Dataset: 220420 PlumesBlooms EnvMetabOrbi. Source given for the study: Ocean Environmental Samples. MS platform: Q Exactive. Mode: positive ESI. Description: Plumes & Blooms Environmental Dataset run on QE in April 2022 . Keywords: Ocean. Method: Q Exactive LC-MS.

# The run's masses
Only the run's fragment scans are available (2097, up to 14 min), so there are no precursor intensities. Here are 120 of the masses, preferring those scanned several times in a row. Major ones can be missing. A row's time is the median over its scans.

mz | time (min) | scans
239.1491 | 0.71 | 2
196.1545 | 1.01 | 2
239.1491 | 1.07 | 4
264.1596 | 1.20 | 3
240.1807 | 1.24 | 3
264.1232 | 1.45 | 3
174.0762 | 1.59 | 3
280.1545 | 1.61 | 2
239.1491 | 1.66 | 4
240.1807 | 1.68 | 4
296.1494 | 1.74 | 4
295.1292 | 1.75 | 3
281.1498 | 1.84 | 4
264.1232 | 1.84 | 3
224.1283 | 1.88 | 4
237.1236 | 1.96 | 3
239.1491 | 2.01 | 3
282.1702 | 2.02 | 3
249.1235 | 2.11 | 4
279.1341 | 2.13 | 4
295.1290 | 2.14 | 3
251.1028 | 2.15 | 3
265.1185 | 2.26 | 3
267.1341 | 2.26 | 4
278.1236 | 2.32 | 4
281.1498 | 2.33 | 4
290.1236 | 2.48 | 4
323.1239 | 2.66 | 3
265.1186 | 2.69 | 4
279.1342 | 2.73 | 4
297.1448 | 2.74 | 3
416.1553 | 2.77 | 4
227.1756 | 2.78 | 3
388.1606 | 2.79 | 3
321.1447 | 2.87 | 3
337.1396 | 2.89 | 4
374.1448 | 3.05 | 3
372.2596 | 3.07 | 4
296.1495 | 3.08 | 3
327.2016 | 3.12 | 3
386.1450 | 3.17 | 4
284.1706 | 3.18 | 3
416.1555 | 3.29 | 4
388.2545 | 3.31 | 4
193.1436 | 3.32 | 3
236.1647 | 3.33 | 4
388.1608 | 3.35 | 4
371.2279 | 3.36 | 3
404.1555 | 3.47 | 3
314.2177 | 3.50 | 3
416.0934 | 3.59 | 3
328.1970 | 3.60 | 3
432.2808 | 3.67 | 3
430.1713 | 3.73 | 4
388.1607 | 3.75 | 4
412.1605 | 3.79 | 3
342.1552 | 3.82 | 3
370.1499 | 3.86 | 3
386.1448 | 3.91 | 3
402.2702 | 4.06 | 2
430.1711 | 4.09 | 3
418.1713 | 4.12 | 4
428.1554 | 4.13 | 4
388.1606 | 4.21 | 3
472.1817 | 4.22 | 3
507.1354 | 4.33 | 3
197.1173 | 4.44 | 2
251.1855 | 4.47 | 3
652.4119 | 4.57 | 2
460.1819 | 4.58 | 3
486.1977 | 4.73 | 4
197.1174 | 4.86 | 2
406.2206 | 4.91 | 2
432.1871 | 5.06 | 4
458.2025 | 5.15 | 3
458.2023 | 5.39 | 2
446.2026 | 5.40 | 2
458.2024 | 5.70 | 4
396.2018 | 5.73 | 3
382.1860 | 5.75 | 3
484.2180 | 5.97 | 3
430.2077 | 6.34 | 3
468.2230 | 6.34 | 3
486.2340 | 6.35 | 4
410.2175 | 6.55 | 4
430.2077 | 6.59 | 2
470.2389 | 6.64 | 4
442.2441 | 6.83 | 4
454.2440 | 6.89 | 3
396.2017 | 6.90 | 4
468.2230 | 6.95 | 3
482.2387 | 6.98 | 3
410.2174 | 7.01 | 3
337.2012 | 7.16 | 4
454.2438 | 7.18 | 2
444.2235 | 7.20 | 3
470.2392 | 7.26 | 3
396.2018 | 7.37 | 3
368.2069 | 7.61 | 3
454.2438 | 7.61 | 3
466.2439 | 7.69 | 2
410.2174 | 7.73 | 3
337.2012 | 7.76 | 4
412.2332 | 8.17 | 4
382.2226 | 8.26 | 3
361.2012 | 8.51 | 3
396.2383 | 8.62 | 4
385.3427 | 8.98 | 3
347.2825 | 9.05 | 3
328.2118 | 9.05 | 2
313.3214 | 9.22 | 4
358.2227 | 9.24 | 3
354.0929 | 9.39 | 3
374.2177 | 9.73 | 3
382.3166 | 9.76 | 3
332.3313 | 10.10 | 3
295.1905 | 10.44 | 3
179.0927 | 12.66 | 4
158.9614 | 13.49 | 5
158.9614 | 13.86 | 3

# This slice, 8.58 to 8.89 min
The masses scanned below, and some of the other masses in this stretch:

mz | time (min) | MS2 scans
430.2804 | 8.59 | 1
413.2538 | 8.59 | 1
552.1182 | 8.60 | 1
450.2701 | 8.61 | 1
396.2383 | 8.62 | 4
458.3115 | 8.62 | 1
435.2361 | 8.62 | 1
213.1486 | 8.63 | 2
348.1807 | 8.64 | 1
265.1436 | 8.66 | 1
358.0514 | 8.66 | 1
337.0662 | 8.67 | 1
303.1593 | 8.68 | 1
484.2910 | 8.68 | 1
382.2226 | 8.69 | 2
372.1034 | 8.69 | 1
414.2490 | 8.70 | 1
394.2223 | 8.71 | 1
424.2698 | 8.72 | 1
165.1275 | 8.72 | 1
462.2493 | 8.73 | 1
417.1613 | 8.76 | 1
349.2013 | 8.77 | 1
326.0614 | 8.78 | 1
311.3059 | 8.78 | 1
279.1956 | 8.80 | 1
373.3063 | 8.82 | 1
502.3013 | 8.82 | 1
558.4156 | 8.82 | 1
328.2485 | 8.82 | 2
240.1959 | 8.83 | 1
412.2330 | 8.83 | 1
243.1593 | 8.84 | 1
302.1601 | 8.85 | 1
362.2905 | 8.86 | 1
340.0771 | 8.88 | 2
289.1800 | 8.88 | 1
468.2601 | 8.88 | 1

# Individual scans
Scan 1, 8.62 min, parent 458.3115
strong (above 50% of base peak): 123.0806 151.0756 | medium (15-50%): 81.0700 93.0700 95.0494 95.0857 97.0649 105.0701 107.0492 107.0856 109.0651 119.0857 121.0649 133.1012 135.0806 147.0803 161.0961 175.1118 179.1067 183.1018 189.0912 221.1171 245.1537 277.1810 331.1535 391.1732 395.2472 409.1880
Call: Best ion formula, uncertain: C24H44NO7+.
Annotated peaks:
245.1537: C16H21O2+
221.1171: C13H17O3+
189.0912: C12H13O2+
183.1018: C10H15O3+
179.1067: C11H15O2+
175.1118: C12H15O+
161.0961: C11H13O+
151.0756: C9H11O2+
147.0803: C10H11O+
135.0806: C9H11O+
133.1012: C10H13+
123.0806: C8H11O+
121.0649: C8H9O+
119.0857: C9H11+
109.0651: C7H9O+
107.0856: C8H11+
107.0492: C7H7O+
105.0701: C8H9+
97.0649: C6H9O+
95.0857: C7H11+
95.0494: C6H7O+
93.0700: C7H9+
81.0700: C6H9+

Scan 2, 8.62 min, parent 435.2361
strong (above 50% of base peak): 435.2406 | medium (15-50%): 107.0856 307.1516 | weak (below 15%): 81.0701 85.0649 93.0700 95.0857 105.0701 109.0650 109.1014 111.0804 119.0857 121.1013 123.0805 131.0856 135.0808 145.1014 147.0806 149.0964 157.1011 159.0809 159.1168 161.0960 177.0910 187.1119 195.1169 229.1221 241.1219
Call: Small ions: 161.0960 C11H13O+, 159.1168 C12H15+, 157.1011 C12H13+, 149.0964 C10H13O+, 145.1014 C11H13+, 135.0808 C9H11O+, 131.0856 C10H11+, 123.0805 C8H11O+, 121.1013 C9H13+, 119.0857 C9H11+, 111.0804 C7H11O+, 109.1014 C8H13+, 109.0650 C7H9O+, 107.0856 C8H11+, 105.0701 C8H9+, 95.0857 C7H11+, 93.0700 C7H9+, 85.0649 C5H9O+, 81.0701 C6H9+. Tentative formulas, best first: C22H36NaO7+ 0.11. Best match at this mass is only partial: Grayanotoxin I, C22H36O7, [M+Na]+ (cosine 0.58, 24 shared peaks).

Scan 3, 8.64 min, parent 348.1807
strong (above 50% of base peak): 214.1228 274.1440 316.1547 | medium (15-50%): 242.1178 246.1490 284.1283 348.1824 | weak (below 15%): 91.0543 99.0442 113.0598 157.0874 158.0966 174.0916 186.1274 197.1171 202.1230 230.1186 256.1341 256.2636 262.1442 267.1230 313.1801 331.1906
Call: Composition C19H26NO5+; not identified further.
Annotated peaks:
348.1824: C19H26NO5+ precursor
316.1547: C18H22NO4+ (CH4O lost)
284.1283: C17H18NO3+
274.1440: C16H20NO3+ (C3H6O2 lost)
262.1442: C15H20NO3+ (C4H6O2 lost)
246.1490: C15H20NO2+
242.1178: C15H16NO2+
214.1228: C14H16NO+
174.0916: C11H12NO+
158.0966: C11H12N+
113.0598: C6H9O2+
91.0543: C7H7+

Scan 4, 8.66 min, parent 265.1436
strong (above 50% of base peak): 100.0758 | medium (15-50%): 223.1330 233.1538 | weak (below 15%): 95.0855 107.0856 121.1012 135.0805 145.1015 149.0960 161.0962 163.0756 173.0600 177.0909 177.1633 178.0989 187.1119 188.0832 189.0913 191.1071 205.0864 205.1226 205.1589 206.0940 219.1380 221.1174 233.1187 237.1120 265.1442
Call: Composition C15H21O4+; not identified further.

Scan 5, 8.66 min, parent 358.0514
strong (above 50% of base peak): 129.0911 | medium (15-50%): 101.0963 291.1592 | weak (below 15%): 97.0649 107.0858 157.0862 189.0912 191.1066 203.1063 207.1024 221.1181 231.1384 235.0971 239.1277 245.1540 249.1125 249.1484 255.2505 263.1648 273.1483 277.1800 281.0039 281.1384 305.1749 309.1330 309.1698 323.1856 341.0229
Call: Small ions: 157.0862 C8H13O3+, 129.0911 C7H13O2+, 107.0858 C8H11+, 101.0963 C6H13O+, 97.0649 C6H9O+. Tentative formulas, best first: C15H17ClNO5S+ 0.12; C14H17NO6PS+ 0.08. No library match.

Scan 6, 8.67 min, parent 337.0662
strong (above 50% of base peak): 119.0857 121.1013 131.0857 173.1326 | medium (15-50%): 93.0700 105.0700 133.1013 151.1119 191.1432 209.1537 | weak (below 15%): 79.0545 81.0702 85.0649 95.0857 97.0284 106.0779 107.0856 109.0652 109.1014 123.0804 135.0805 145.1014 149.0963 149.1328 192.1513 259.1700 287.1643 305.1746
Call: Small ions: 135.0805 C9H11O+, 133.1013 C10H13+, 131.0857 C10H11+, 123.0804 C8H11O+, 121.1013 C9H13+, 119.0857 C9H11+, 109.1014 C8H13+, 109.0652 C7H9O+, 107.0856 C8H11+, 105.0700 C8H9+, 95.0857 C7H11+, 93.0700 C7H9+, 85.0649 C5H9O+, 81.0702 C6H9+, 79.0545 C6H7+. Tentative formulas, best first: C14H18BrN4O+ 0.11; C17H18ClO3S+ 0.10. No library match.

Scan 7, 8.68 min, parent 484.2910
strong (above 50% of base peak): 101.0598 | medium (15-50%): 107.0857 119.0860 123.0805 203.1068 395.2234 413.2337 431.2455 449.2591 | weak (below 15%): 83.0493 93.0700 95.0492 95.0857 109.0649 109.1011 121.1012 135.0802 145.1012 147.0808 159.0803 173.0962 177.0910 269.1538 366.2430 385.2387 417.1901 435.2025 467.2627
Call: Ion C25H42NO8+, likely [M+NH4]+ of C25H38O8; structure open.
Annotated peaks:
413.2337: C25H33O5+
385.2387: C24H33O4+
366.2430: C24H32NO2+
203.1068: C13H15O2+
177.0910: C11H13O2+
173.0962: C12H13O+
159.0803: C11H11O+
147.0808: C10H11O+
145.1012: C11H13+
135.0802: C9H11O+
123.0805: C8H11O+
121.1012: C9H13+
119.0860: C9H11+
109.1011: C8H13+
109.0649: C7H9O+
107.0857: C8H11+
101.0598: C5H9O2+
95.0857: C7H11+
95.0492: C6H7O+
93.0700: C7H9+
83.0493: C5H7O+

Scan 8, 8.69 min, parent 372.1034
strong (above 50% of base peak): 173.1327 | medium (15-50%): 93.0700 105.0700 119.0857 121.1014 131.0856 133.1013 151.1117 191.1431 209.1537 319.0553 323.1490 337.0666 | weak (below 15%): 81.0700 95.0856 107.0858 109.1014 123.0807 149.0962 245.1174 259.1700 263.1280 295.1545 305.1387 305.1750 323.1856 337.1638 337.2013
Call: Neutral losses: H2O + NH3 to 337.0666. Small ions: 151.1117 C10H15O+, 149.0962 C10H13O+, 133.1013 C10H13+, 131.0856 C10H11+, 123.0807 C8H11O+, 121.1014 C9H13+, 119.0857 C9H11+, 109.1014 C8H13+, 107.0858 C8H11+, 105.0700 C8H9+, 95.0856 C7H11+, 93.0700 C7H9+, 81.0700 C6H9+. Tentative formulas, best first: C10H24NNaO10P+ 0.10. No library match.

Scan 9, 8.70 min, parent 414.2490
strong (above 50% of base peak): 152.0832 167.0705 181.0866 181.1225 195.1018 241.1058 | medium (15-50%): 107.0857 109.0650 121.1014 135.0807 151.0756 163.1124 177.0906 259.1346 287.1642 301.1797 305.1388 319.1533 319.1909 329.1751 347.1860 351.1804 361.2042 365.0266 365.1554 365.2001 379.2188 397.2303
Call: Best ion formula, uncertain: C21H36NO7+.
Annotated peaks:
351.1804: C19H27O6+
347.1860: C20H27O5+
329.1751: C20H25O4+
319.1909: C19H27O4+
301.1797: C19H25O3+
287.1642: C18H23O3+
195.1018: C11H15O3+
181.1225: C11H17O2+
181.0866: C10H13O3+
177.0906: C11H13O2+
167.0705: C9H11O3+
163.1124: C11H15O+
152.0832: C9H12O2+•
151.0756: C9H11O2+
135.0807: C9H11O+
121.1014: C9H13+
109.0650: C7H9O+
107.0857: C8H11+

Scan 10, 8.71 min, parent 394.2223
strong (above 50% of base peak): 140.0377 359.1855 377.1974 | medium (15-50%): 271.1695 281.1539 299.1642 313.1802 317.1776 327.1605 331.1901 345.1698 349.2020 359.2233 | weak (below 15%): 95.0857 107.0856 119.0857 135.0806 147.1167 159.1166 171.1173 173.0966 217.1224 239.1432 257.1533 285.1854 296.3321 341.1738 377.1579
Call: Ion C21H32NO6+, likely [M+NH4]+ of C21H28O6; structure open.
Annotated peaks:
377.1974: C21H29O6+ (NH3 lost)
359.1855: C21H27O5+ (H2O + NH3 lost)
349.2020: C20H29O5+ (CH3NO lost)
345.1698: C20H25O5+
331.1901: C20H27O4+ (CH5NO2 lost)
327.1605: C20H23O4+
313.1802: C20H25O3+
299.1642: C19H23O3+
285.1854: C19H25O2+
281.1539: C19H21O2+
271.1695: C18H23O2+
257.1533: C17H21O2+
217.1224: C14H17O2+
173.0966: C12H13O+
171.1173: C13H15+
159.1166: C12H15+
147.1167: C11H15+
135.0806: C9H11O+
119.0857: C9H11+
107.0856: C8H11+
95.0857: C7H11+

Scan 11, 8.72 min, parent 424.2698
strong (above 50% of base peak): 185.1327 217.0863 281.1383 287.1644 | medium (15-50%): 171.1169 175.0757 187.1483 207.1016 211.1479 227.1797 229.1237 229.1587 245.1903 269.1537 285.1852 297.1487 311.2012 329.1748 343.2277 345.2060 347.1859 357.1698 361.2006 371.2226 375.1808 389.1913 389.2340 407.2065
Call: Neutral losses: H2O + NH3 to 389.2340. Small ions: 171.1169 C13H15+. Tentative formulas, best first: C23H38NO6+ 0.48. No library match.

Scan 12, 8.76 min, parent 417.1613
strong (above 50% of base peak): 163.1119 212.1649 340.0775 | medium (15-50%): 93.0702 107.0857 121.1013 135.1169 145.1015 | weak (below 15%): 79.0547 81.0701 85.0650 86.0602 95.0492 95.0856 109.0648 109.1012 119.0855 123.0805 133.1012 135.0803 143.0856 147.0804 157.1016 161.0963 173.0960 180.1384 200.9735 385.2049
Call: Small ions: 163.1119 C11H15O+, 157.1016 C12H13+, 145.1015 C11H13+, 143.0856 C11H11+, 135.1169 C10H15+, 135.0803 C9H11O+, 133.1012 C10H13+, 123.0805 C8H11O+, 121.1013 C9H13+, 119.0855 C9H11+, 109.1012 C8H13+, 109.0648 C7H9O+, 107.0857 C8H11+, 95.0856 C7H11+, 95.0492 C6H7O+, 93.0702 C7H9+, 86.0602 C4H8NO+, 85.0650 C5H9O+, 81.0701 C6H9+, 79.0547 C6H7+. Tentative formulas, best first: C16H25N4O9+ 0.15. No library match.

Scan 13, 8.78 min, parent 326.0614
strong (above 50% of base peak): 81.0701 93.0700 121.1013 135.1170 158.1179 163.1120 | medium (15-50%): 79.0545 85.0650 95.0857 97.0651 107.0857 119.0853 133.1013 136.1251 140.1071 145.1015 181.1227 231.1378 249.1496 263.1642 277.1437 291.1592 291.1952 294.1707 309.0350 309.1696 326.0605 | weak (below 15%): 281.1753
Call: Neutral losses: NH3 to 309.0350. Small ions: 121.1013 C9H13+, 119.0853 C9H11+, 107.0857 C8H11+, 97.0651 C6H9O+, 95.0857 C7H11+, 93.0700 C7H9+, 85.0650 C5H9O+, 81.0701 C6H9+, 79.0545 C6H7+. Tentative formulas, best first: C15H17ClNO3S+ 0.45. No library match.

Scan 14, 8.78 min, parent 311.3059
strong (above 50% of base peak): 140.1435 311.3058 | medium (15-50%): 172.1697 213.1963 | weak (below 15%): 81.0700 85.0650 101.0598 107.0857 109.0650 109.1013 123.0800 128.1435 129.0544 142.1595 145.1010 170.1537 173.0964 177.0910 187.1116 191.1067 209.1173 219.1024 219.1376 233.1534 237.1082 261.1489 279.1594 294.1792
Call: Ion C19H39N2O+, likely [M+H]+ of C19H38N2O; structure open. This scan alone may not settle the call.
Annotated peaks:
311.3058: C19H39N2O+ precursor
213.1963: C12H25N2O+ (C7H14 lost)
172.1697: C10H22NO+
170.1537: C10H20NO+
145.1010: C11H13+
142.1595: C9H20N+
140.1435: C9H18N+
128.1435: C8H18N+
123.0800: C8H11O+
109.1013: C8H13+
109.0650: C7H9O+
107.0857: C8H11+
85.0650: C5H9O+
81.0700: C6H9+

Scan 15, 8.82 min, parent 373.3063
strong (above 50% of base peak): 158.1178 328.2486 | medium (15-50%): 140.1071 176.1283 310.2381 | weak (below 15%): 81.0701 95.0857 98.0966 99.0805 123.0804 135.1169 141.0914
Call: Best ion formula, uncertain: C20H41N2O4+.
Annotated peaks:
328.2486: C18H34NO4+ (C2H7N lost)
310.2381: C18H32NO3+
176.1283: C8H18NO3+
158.1178: C8H16NO2+
141.0914: C8H13O2+
140.1071: C8H14NO+
123.0804: C8H11O+
95.0857: C7H11+

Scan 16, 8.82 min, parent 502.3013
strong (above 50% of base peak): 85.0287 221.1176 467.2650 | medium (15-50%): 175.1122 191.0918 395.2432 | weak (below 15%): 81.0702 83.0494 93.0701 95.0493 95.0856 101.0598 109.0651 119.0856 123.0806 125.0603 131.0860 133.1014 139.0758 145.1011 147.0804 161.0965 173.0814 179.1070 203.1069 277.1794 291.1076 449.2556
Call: Ion C25H44NO9+, likely [M+NH4]+ of C25H40O9; structure open.
Annotated peaks:
467.2650: C25H39O8+ (H2O + NH3 lost)
395.2432: C22H35O6+
277.1794: C17H25O3+
221.1176: C13H17O3+
203.1069: C13H15O2+
191.0918: C8H15O5+
175.1122: C12H15O+
173.0814: C8H13O4+
161.0965: C11H13O+
133.1014: C10H13+
109.0651: C7H9O+
95.0493: C6H7O+
85.0287: C4H5O2+
83.0494: C5H7O+

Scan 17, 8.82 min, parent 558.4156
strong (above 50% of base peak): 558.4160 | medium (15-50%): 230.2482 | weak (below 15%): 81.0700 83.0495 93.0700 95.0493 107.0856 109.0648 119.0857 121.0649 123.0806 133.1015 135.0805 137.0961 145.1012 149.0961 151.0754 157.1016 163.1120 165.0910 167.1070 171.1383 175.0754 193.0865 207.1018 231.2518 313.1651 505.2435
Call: Best ion formula, uncertain: C34H56NO5+.
Annotated peaks:
558.4160: C34H56NO5+ precursor
230.2482: C14H32NO+
207.1018: C12H15O3+
193.0865: C11H13O3+
175.0754: C11H11O2+
171.1383: C10H19O2+
167.1070: C10H15O2+
165.0910: C10H13O2+
163.1120: C11H15O+
157.1016: C12H13+
151.0754: C9H11O2+
149.0961: C10H13O+
145.1012: C11H13+
137.0961: C9H13O+
135.0805: C9H11O+
133.1015: C10H13+
123.0806: C8H11O+
121.0649: C8H9O+
119.0857: C9H11+
109.0648: C7H9O+
107.0856: C8H11+
95.0493: C6H7O+
93.0700: C7H9+
83.0495: C5H7O+
81.0700: C6H9+

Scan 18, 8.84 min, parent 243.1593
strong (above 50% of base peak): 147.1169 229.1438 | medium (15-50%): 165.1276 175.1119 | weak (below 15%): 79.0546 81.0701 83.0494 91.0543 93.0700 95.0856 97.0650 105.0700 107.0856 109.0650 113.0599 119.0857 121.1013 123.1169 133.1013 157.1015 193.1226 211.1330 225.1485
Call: Tentatively the lipid FA 12:2;O2 methyl ester (C13H22O4, [M+H]+).
Annotated peaks:
229.1438: C12H21O4+ (CH2 lost)
211.1330: C12H19O3+ (CH4O lost)
193.1226: C12H17O2+
175.1119: C12H15O+
165.1276: C11H17O+ (C2H6O3 lost)
157.1015: C12H13+
147.1169: C11H15+
133.1013: C10H13+
123.1169: C9H15+
121.1013: C9H13+
119.0857: C9H11+
107.0856: C8H11+
105.0700: C8H9+
91.0543: C7H7+
81.0701: C6H9+

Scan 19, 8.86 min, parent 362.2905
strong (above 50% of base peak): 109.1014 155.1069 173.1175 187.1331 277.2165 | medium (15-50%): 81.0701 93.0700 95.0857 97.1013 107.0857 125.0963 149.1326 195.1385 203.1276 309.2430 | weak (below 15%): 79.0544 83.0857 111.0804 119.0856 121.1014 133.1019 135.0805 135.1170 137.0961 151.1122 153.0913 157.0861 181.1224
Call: Ion C19H40NO5+, likely [M+NH4]+ of C19H36O5; structure open. Class: Fatty Acyls.
Annotated peaks:
309.2430: C19H33O3+ (2 H2O + NH3 lost)
277.2165: C18H29O2+
203.1276: C10H19O4+
195.1385: C12H19O2+
187.1331: C10H19O3+
181.1224: C11H17O2+
173.1175: C9H17O3+
157.0861: C8H13O3+
155.1069: C9H15O2+
153.0913: C9H13O2+
151.1122: C10H15O+
149.1326: C11H17+
137.0961: C9H13O+
135.1170: C10H15+
135.0805: C9H11O+
133.1019: C10H13+
125.0963: C8H13O+
121.1014: C9H13+
119.0856: C9H11+
111.0804: C7H11O+
109.1014: C8H13+
107.0857: C8H11+
97.1013: C7H13+
95.0857: C7H11+
93.0700: C7H9+
83.0857: C6H11+
81.0701: C6H9+
79.0544: C6H7+

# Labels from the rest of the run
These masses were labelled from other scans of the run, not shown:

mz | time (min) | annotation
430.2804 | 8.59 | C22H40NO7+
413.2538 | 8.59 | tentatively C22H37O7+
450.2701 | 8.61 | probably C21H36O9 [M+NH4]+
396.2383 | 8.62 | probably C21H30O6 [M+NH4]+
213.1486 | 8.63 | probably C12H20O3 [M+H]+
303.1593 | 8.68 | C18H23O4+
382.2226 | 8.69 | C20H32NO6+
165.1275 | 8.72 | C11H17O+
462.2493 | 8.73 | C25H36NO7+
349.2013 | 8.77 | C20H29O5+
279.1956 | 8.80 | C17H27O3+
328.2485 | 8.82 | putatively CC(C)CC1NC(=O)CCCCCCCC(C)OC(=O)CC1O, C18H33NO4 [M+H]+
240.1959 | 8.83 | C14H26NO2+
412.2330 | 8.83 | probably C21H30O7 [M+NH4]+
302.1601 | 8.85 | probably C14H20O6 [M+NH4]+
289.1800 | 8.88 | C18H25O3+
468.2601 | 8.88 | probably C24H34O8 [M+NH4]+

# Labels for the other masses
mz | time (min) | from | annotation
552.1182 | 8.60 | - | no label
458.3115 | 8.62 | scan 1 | tentatively C24H44NO7+
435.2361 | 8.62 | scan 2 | no label
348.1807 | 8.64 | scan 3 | C19H26NO5+
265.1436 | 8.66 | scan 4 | probably C15H21O4+
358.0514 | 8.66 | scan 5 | no label
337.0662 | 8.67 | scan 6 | no label
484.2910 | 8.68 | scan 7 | probably C25H38O8 [M+NH4]+
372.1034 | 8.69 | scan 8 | no label
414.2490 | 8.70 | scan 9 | tentatively C21H36NO7+
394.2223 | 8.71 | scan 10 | probably C21H28O6 [M+NH4]+
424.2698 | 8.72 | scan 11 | no label
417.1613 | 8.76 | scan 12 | no label
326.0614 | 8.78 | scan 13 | no label
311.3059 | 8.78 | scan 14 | probably C19H38N2O [M+H]+
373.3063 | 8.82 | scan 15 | tentatively C20H41N2O4+
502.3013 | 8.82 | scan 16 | probably C25H40O9 [M+NH4]+
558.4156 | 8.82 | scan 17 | tentatively C34H56NO5+
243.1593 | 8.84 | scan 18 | tentatively FA 12:2;O2 methyl ester, C13H22O4 [M+H]+
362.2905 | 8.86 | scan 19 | probably C19H36O5 [M+NH4]+
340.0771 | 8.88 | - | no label